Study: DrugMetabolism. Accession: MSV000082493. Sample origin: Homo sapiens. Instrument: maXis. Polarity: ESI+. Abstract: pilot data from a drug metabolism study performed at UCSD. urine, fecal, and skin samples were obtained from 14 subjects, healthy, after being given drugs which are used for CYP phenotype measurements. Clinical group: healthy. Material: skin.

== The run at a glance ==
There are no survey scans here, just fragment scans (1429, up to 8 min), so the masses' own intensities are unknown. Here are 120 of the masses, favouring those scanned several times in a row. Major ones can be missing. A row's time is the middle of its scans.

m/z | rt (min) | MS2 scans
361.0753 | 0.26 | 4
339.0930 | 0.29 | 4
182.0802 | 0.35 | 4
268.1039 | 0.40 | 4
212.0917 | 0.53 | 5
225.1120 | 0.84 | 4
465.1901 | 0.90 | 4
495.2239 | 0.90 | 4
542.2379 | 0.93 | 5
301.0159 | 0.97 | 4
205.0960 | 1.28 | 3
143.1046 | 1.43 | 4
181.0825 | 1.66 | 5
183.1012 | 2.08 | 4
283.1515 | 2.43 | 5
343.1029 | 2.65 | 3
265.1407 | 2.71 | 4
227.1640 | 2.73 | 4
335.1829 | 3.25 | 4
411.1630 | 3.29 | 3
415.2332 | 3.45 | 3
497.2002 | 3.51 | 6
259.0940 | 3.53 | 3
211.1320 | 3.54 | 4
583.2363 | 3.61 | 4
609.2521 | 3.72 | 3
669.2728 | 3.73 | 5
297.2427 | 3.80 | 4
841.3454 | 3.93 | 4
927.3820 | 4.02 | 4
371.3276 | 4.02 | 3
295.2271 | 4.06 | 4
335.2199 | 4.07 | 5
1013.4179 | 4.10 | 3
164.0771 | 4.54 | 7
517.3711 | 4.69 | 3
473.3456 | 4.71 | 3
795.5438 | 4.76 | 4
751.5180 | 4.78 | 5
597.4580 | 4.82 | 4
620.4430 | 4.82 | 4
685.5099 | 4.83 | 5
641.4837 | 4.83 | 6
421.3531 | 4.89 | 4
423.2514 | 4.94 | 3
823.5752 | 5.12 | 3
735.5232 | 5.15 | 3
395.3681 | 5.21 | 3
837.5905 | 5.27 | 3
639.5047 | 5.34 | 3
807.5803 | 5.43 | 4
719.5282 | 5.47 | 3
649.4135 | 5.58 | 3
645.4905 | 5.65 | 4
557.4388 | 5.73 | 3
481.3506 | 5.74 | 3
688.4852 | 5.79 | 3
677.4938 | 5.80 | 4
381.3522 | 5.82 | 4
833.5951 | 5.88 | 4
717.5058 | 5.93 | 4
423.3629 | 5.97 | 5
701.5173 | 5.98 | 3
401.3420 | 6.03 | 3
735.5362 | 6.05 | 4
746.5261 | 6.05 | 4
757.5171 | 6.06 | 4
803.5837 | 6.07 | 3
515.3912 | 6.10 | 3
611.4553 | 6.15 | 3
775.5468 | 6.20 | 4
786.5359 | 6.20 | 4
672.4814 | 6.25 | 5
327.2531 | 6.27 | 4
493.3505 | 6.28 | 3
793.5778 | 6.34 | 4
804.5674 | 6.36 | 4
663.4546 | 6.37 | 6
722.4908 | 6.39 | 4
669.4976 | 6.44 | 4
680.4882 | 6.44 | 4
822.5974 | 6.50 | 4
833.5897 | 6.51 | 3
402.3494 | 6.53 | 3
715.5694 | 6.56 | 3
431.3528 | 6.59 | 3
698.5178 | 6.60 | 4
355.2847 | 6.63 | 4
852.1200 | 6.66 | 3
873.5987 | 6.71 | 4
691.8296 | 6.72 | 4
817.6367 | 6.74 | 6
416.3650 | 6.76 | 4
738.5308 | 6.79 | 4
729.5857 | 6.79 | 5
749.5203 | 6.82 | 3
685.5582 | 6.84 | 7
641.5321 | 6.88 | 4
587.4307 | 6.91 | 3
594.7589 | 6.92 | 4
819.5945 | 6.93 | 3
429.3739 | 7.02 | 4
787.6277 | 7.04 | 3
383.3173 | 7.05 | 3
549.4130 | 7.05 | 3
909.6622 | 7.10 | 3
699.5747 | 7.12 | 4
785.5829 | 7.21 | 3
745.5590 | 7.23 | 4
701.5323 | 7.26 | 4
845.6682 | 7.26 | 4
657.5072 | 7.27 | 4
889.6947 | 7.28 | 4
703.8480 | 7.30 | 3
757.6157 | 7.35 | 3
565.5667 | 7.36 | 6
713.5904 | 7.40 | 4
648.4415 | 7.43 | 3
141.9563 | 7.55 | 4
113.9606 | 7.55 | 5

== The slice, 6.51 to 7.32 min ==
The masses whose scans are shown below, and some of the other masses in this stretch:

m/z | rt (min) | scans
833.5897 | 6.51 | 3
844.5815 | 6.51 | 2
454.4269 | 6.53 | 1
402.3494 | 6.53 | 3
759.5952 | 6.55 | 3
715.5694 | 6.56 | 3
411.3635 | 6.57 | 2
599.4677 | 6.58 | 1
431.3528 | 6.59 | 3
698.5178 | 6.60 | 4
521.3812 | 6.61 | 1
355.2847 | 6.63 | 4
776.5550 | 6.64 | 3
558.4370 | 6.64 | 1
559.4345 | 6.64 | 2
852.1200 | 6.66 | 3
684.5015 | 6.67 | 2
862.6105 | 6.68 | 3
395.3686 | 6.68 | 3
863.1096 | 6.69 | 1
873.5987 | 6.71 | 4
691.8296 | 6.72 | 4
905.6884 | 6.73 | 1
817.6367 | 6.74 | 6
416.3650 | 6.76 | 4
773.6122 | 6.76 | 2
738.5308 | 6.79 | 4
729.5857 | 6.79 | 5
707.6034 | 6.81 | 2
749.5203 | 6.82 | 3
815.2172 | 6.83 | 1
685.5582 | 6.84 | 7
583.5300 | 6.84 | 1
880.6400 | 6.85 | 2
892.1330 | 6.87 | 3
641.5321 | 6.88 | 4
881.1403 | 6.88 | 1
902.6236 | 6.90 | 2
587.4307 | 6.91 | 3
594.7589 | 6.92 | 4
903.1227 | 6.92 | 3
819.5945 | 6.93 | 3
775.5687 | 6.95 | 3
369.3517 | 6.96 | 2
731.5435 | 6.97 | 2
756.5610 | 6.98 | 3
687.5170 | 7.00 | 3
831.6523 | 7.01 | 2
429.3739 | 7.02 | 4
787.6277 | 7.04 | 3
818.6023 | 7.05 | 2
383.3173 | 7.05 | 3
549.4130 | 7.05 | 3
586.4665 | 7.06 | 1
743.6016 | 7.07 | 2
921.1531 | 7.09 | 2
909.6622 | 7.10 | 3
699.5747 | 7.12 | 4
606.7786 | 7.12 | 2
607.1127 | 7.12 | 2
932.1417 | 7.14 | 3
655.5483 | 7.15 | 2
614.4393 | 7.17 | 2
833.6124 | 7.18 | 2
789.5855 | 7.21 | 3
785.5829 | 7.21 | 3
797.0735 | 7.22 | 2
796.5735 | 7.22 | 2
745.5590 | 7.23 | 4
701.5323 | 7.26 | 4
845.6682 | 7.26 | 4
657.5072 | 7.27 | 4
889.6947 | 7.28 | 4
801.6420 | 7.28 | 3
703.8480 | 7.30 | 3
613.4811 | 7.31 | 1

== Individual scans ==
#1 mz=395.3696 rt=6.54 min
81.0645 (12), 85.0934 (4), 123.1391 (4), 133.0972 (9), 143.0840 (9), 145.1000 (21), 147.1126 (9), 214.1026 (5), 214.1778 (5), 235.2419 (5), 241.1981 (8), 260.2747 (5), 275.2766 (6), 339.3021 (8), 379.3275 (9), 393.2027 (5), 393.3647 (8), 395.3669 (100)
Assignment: Best ion formula, uncertain: C29H47+. A better scan would help confirm this.

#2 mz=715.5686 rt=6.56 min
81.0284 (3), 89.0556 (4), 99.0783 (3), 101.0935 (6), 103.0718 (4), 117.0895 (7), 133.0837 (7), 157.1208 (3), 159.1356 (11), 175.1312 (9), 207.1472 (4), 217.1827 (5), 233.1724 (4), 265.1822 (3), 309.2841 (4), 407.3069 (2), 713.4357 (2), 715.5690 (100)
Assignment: Best ion formula, uncertain: C44H76NO6+. What was isolated is the M+1 isotope of that ion. (p = 0.67)

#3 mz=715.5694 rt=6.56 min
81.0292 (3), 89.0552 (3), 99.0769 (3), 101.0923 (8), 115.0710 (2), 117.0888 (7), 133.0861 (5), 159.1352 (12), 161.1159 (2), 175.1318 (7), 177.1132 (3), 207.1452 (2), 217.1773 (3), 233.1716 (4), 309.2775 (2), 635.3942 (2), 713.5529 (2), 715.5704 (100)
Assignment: Best ion formula, uncertain: C44H76NO6+. What was isolated is the M+1 isotope of that ion.

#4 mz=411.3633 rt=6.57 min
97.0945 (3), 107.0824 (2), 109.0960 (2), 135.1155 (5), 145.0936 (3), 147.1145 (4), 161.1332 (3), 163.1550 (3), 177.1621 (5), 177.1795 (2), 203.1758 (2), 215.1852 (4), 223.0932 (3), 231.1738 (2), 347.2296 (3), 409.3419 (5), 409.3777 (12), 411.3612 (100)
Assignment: Best ion formula, uncertain: C29H47O+. A better scan would help confirm this.

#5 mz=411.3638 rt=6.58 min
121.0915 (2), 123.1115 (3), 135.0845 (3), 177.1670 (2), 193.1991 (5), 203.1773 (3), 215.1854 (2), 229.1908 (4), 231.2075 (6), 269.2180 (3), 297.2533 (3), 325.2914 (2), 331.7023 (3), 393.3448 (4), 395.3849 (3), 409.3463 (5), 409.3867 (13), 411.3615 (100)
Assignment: Best ion formula, uncertain: C29H47O+. A better scan would help confirm this.

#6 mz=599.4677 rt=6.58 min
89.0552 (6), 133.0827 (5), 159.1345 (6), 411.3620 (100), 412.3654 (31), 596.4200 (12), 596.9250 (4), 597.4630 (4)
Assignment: Best ion formula, uncertain: C38H63O5+. A better scan would help confirm this. (p = 0.72).
Chance of each structure for C38H62O5 [M+H]+:
- CCC(CCC(C)C1CCC2C3C(=O)C=C4CC(OC(=O)CCCCCCCC(=O)O)CCC4(C)C3CCC12C)C(C)C (in silico) 0.10
- not listed 0.90
Peak assignments:
- 411.3620 C29H47O+

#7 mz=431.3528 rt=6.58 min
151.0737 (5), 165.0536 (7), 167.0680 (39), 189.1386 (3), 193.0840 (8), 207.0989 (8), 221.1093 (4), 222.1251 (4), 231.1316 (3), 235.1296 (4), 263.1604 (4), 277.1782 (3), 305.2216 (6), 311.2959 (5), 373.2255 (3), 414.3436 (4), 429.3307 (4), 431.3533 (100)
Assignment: Best ion formula, uncertain: C28H47O3+. A better scan would help confirm this. (p = 0.76).
Peak assignments:
- 431.3533 C28H47O3+ precursor
- 311.2959 C20H39O2+
- 277.1782 C17H25O3+
- 263.1604 C16H23O3+
- 235.1296 C14H19O3+
- 207.0989 C12H15O3+
- 193.0840 C11H13O3+
- 167.0680 C9H11O3+
- 165.0536 C9H9O3+
- 151.0737 C9H11O2+

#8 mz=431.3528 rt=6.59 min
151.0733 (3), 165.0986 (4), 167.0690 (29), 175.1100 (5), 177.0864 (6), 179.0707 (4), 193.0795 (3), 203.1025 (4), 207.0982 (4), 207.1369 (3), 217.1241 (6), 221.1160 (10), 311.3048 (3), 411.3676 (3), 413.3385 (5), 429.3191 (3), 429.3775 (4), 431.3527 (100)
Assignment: Best ion formula, uncertain: C28H47O3+. (p = 0.77).
Peak assignments:
- 431.3527 C28H47O3+ precursor
- 413.3385 C28H45O2+
- 221.1160 C13H17O3+
- 207.1369 C13H19O2+
- 179.0707 C10H11O3+
- 175.1100 C12H15O+
- 167.0690 C9H11O3+
- 151.0733 C9H11O2+

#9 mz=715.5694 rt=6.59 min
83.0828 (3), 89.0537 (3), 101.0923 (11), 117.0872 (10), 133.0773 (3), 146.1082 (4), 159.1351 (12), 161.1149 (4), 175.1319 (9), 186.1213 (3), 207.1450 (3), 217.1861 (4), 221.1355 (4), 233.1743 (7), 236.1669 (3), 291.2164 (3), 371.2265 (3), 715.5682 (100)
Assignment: Best ion formula, uncertain: C44H76NO6+. What was isolated is the M+1 isotope of that ion.

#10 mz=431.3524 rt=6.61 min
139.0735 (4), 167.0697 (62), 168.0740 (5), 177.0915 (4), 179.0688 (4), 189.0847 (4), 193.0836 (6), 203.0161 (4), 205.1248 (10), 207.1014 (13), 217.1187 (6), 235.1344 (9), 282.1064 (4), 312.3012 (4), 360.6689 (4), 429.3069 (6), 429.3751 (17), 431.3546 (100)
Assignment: Best ion formula, uncertain: C28H47O3+. (p = 0.57).
Peak assignments:
- 431.3546 C28H47O3+ precursor
- 207.1014 C12H15O3+
- 193.0836 C11H13O3+
- 179.0688 C10H11O3+
- 177.0915 C11H13O2+
- 167.0697 C9H11O3+
- 139.0735 C8H11O2+

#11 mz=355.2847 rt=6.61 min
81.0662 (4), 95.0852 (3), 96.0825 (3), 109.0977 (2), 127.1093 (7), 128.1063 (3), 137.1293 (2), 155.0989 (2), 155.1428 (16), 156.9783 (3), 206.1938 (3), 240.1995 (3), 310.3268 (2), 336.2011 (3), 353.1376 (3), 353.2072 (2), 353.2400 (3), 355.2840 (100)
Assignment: Best ion formula, uncertain: C21H39O4+.

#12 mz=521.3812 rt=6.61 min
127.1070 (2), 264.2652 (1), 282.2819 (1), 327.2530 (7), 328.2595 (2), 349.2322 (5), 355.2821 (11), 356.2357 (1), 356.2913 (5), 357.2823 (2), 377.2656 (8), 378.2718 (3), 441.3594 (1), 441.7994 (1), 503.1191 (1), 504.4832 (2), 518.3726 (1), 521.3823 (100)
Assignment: Best ion formula, uncertain: C29H54NaO6+.
Peak assignments:
- 521.3823 C29H54NaO6+ precursor
- 441.3594 C26H49O5+
- 377.2656 C21H38NaO4+
- 349.2322 C19H34NaO4+
- 327.2530 C19H35O4+

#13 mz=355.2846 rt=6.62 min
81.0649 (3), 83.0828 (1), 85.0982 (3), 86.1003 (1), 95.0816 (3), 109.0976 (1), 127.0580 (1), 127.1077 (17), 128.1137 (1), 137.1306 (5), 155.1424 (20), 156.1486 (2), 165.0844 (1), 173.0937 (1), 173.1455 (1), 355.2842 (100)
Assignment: Best ion formula, uncertain: C21H39O4+. A better scan would help confirm this.

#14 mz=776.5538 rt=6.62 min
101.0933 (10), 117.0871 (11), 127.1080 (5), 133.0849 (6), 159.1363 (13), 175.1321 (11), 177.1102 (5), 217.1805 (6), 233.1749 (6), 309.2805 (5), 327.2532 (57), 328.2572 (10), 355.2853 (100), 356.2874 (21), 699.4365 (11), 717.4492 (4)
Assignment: Best ion formula, uncertain: C45H79NO7P+. A better scan would help confirm this. (p = 0.72).
Peak assignments:
- 327.2532 C19H35O4+
- 309.2805 C20H37O2+
- 233.1749 C12H25O4+
- 217.1805 C12H25O3+
- 175.1321 C9H19O3+
- 159.1363 C9H19O2+

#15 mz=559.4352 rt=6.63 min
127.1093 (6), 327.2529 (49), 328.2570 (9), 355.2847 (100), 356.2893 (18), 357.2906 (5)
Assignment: Best ion formula, uncertain: C31H60NO7+.

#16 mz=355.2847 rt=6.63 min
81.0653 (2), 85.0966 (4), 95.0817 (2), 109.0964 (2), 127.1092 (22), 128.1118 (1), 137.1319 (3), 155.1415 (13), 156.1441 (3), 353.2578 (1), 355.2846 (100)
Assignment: Best ion formula, uncertain: C21H39O4+. A better scan would help confirm this.

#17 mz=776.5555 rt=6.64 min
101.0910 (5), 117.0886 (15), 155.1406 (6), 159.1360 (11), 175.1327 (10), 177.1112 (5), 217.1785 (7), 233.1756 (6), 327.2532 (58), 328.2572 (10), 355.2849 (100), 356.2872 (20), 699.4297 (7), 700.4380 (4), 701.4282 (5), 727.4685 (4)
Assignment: Best ion formula, uncertain: C45H79NO7P+. A better scan would help confirm this. (p = 0.77).
Peak assignments:
- 355.2849 C21H39O4+
- 327.2532 C19H35O4+
- 233.1756 C12H25O4+
- 217.1785 C12H25O3+
- 175.1327 C9H19O3+
- 159.1360 C9H19O2+
- 155.1406 C10H19O+

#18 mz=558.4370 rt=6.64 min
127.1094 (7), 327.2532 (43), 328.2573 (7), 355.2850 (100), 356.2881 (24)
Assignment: C31H60NO7+; most likely C31H56O7 as [M+NH4]+. No structure assigned. (p = 0.96). Class: Glycerolipids.
Peak assignments:
- 355.2850 C21H39O4+
- 327.2532 C19H35O4+

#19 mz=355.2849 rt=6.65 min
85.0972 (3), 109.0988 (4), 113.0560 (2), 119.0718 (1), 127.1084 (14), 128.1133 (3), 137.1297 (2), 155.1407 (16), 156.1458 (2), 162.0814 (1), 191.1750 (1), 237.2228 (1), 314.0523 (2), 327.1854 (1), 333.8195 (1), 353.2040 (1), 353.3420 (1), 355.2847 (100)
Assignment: Best ion formula, uncertain: C21H39O4+. A better scan would help confirm this.

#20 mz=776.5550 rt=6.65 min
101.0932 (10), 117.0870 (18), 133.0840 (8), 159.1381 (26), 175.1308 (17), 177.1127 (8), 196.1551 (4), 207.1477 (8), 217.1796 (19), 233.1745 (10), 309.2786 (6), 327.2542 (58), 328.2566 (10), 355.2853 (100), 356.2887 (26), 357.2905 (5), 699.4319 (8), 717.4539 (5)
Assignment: Best ion formula, uncertain: C45H79NO7P+. A better scan would help confirm this. (p = 0.73).
Peak assignments:
- 309.2786 C20H37O2+
- 233.1745 C12H25O4+
- 217.1796 C12H25O3+
- 175.1308 C9H19O3+
- 159.1381 C9H19O2+

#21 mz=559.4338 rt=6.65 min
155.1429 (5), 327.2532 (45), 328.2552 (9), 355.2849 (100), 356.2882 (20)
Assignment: Best ion formula, uncertain: C31H60NO7+.

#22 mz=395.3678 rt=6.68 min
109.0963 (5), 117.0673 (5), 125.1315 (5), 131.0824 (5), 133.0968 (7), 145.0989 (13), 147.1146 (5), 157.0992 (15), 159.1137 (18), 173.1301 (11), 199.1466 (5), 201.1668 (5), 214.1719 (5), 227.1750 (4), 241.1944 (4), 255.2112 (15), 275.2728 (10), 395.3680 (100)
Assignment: Best ion formula, uncertain: C29H47+. A better scan would help confirm this. (p = 0.81).
Chance of each structure:
- Ikshusterol, CCC(CCC(C)C1CCC2C3C(O)C=C4CC(O)CCC4(C)C3CCC12C)C(C)C as [M+H-2H2O]+ 0.04
- CCC(C=CC(C)C1CCC2C3CC=C4C=CCCC4(C)C3CCC12C)C(C)C as [M+H]+ 0.04
- Stigmast-4-ene-3,6-diol, CCC(CCC(C)C1CCC2C3CC(O)C4=CC(O)CCC4(C)C3CCC12C)C(C)C as [M+H-2H2O]+ 0.04
- CCC(CCC(C)C1CCC2C3C=CC4=CC=CCC4(C)C3CCC12C)C(C)C as [M+H]+ 0.03
- not listed 0.85
Peak assignments:
- 395.3680 C29H47+ precursor
- 275.2728 C20H35+
- 255.2112 C19H27+
- 241.1944 C18H25+
- 199.1466 C15H19+
- 173.1301 C13H17+
- 157.0992 C12H13+
- 147.1146 C11H15+
- 145.0989 C11H13+
- 125.1315 C9H17+

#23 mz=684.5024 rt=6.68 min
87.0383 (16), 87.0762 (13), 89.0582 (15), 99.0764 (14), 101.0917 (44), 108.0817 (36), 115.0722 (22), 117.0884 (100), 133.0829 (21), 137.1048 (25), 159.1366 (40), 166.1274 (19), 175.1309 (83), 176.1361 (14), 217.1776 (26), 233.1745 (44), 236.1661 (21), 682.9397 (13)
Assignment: Small ions: 108.0817 C7H10N+, 89.0582 C4H9O2+.

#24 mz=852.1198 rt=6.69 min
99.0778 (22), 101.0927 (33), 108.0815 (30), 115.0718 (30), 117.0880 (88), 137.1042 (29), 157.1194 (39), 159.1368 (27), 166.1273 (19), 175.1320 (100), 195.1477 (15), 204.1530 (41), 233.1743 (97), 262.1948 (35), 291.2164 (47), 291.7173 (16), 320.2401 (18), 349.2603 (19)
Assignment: Small ions: 108.0815 C7H10N+.

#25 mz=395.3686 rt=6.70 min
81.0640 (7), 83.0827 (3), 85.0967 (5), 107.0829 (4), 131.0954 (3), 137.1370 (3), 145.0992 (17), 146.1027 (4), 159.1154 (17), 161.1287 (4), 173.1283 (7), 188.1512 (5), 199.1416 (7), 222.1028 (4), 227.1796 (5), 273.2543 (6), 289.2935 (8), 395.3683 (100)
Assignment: Best ion formula, uncertain: C29H47+. A better scan would help confirm this.

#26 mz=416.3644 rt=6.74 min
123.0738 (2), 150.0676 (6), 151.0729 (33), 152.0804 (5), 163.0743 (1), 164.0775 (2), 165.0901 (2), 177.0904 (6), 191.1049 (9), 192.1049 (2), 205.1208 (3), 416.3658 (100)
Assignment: Formula candidates: C26H46N3O+, score 0.16.

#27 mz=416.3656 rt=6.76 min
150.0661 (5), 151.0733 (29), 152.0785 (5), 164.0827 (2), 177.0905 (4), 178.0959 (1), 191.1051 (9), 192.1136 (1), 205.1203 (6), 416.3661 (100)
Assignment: Formula candidates: C26H46N3O+, score 0.10.

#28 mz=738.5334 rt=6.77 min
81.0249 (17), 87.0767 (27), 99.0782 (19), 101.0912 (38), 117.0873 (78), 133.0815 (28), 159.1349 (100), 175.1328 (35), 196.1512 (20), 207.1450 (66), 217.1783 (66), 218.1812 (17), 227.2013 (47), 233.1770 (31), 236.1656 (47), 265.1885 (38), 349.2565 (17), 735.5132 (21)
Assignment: No confident match or formula.

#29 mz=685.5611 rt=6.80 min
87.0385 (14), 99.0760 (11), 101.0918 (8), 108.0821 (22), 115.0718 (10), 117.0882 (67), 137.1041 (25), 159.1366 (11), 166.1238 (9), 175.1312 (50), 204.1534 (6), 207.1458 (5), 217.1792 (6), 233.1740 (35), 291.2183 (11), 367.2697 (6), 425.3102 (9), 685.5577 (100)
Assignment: Best ion formula, uncertain: C40H77O8+. This ion alone may not settle the call.

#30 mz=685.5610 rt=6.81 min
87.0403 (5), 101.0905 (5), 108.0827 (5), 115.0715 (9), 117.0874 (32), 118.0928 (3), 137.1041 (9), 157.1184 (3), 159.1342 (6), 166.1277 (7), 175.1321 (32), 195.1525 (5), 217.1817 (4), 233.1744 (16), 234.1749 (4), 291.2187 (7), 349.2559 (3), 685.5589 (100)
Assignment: Best ion formula, uncertain: C40H77O8+. This ion alone may not settle the call.

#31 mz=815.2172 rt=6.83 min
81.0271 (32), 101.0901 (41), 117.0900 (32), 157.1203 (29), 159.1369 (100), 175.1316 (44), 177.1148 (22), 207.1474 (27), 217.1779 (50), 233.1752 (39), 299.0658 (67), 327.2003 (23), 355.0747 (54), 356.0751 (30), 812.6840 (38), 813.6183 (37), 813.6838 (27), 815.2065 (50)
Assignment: Reads as siloxane background ion. A better scan would help confirm this. (p = 0.93)

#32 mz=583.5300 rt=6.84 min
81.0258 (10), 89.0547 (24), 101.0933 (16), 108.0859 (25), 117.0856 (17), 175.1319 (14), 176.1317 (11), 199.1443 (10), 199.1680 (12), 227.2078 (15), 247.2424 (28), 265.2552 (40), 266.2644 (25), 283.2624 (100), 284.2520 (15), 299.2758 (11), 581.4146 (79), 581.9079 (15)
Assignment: Best ion formula, uncertain: C36H71O5+.

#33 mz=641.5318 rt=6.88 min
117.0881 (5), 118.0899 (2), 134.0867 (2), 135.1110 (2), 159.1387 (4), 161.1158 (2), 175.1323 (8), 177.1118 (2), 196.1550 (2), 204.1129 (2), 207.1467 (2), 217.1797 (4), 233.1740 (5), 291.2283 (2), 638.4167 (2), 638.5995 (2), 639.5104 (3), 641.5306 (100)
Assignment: Small ions: 159.1387 C9H19O2+, 135.1110 C5H15N2O2+.

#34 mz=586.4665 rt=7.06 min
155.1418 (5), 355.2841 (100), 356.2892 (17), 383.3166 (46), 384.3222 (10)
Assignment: Best ion formula, uncertain: C33H64NO7+.
Peak assignments:
- 383.3166 C23H43O4+
- 355.2841 C21H39O4+
- 155.1418 C10H19O+

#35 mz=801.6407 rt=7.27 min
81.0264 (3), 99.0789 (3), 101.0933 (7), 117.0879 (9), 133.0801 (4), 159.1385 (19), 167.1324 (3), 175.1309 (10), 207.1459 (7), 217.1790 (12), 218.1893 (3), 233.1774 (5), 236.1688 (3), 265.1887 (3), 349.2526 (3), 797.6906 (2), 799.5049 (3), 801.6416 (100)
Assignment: Small ions: 159.1385 C9H19O2+.

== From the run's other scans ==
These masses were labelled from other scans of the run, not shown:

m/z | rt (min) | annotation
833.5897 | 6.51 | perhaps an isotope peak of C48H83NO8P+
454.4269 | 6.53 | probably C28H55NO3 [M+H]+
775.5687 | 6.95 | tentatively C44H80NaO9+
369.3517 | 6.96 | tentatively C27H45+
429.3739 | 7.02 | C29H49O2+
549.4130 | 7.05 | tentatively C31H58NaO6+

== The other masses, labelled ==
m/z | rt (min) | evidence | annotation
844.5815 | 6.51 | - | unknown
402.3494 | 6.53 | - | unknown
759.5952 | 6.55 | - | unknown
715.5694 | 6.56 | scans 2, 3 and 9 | perhaps an isotope peak of C44H76NO6+
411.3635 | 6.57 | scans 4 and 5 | tentatively C29H47O+
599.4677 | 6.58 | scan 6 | tentatively C38H63O5+
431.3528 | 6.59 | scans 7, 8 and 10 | tentatively C28H47O3+
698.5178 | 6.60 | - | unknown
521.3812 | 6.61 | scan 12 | tentatively C29H54NaO6+
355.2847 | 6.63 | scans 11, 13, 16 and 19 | tentatively C21H39O4+
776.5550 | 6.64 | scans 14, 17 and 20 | tentatively C45H79NO7P+
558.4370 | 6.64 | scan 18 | probably C31H56O7 [M+NH4]+
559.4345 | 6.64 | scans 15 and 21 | perhaps an isotope peak of C31H60NO7+
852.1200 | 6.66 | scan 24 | unknown
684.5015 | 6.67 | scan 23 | unknown
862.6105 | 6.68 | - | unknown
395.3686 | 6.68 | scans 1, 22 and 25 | tentatively C29H47+
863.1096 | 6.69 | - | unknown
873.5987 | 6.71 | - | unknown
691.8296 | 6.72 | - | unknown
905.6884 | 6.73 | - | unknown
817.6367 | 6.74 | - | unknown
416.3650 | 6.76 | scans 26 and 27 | unknown
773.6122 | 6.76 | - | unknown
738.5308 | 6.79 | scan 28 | unknown
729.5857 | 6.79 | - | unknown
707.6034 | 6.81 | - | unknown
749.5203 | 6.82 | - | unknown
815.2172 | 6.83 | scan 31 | probably a siloxane background ion
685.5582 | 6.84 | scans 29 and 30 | tentatively C40H77O8+
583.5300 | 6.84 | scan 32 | tentatively C36H71O5+
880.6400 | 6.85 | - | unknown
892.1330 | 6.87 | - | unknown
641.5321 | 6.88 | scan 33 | unknown
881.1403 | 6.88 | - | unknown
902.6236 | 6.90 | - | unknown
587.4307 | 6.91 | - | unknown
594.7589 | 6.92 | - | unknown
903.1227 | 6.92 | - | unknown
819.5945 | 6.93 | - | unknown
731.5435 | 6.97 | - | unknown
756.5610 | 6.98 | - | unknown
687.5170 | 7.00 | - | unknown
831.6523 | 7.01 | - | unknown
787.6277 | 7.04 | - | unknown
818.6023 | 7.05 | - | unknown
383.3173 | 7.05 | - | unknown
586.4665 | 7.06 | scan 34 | tentatively C33H64NO7+
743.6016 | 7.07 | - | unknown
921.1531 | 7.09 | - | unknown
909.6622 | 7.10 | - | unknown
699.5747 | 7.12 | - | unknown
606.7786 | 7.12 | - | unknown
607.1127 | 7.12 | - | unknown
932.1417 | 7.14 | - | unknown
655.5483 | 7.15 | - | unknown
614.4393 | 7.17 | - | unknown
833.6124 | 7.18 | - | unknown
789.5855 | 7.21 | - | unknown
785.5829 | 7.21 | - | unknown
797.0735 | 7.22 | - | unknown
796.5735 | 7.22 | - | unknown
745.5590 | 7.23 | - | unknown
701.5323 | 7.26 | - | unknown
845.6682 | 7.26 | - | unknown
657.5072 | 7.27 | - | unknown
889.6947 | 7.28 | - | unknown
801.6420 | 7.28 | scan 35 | unknown
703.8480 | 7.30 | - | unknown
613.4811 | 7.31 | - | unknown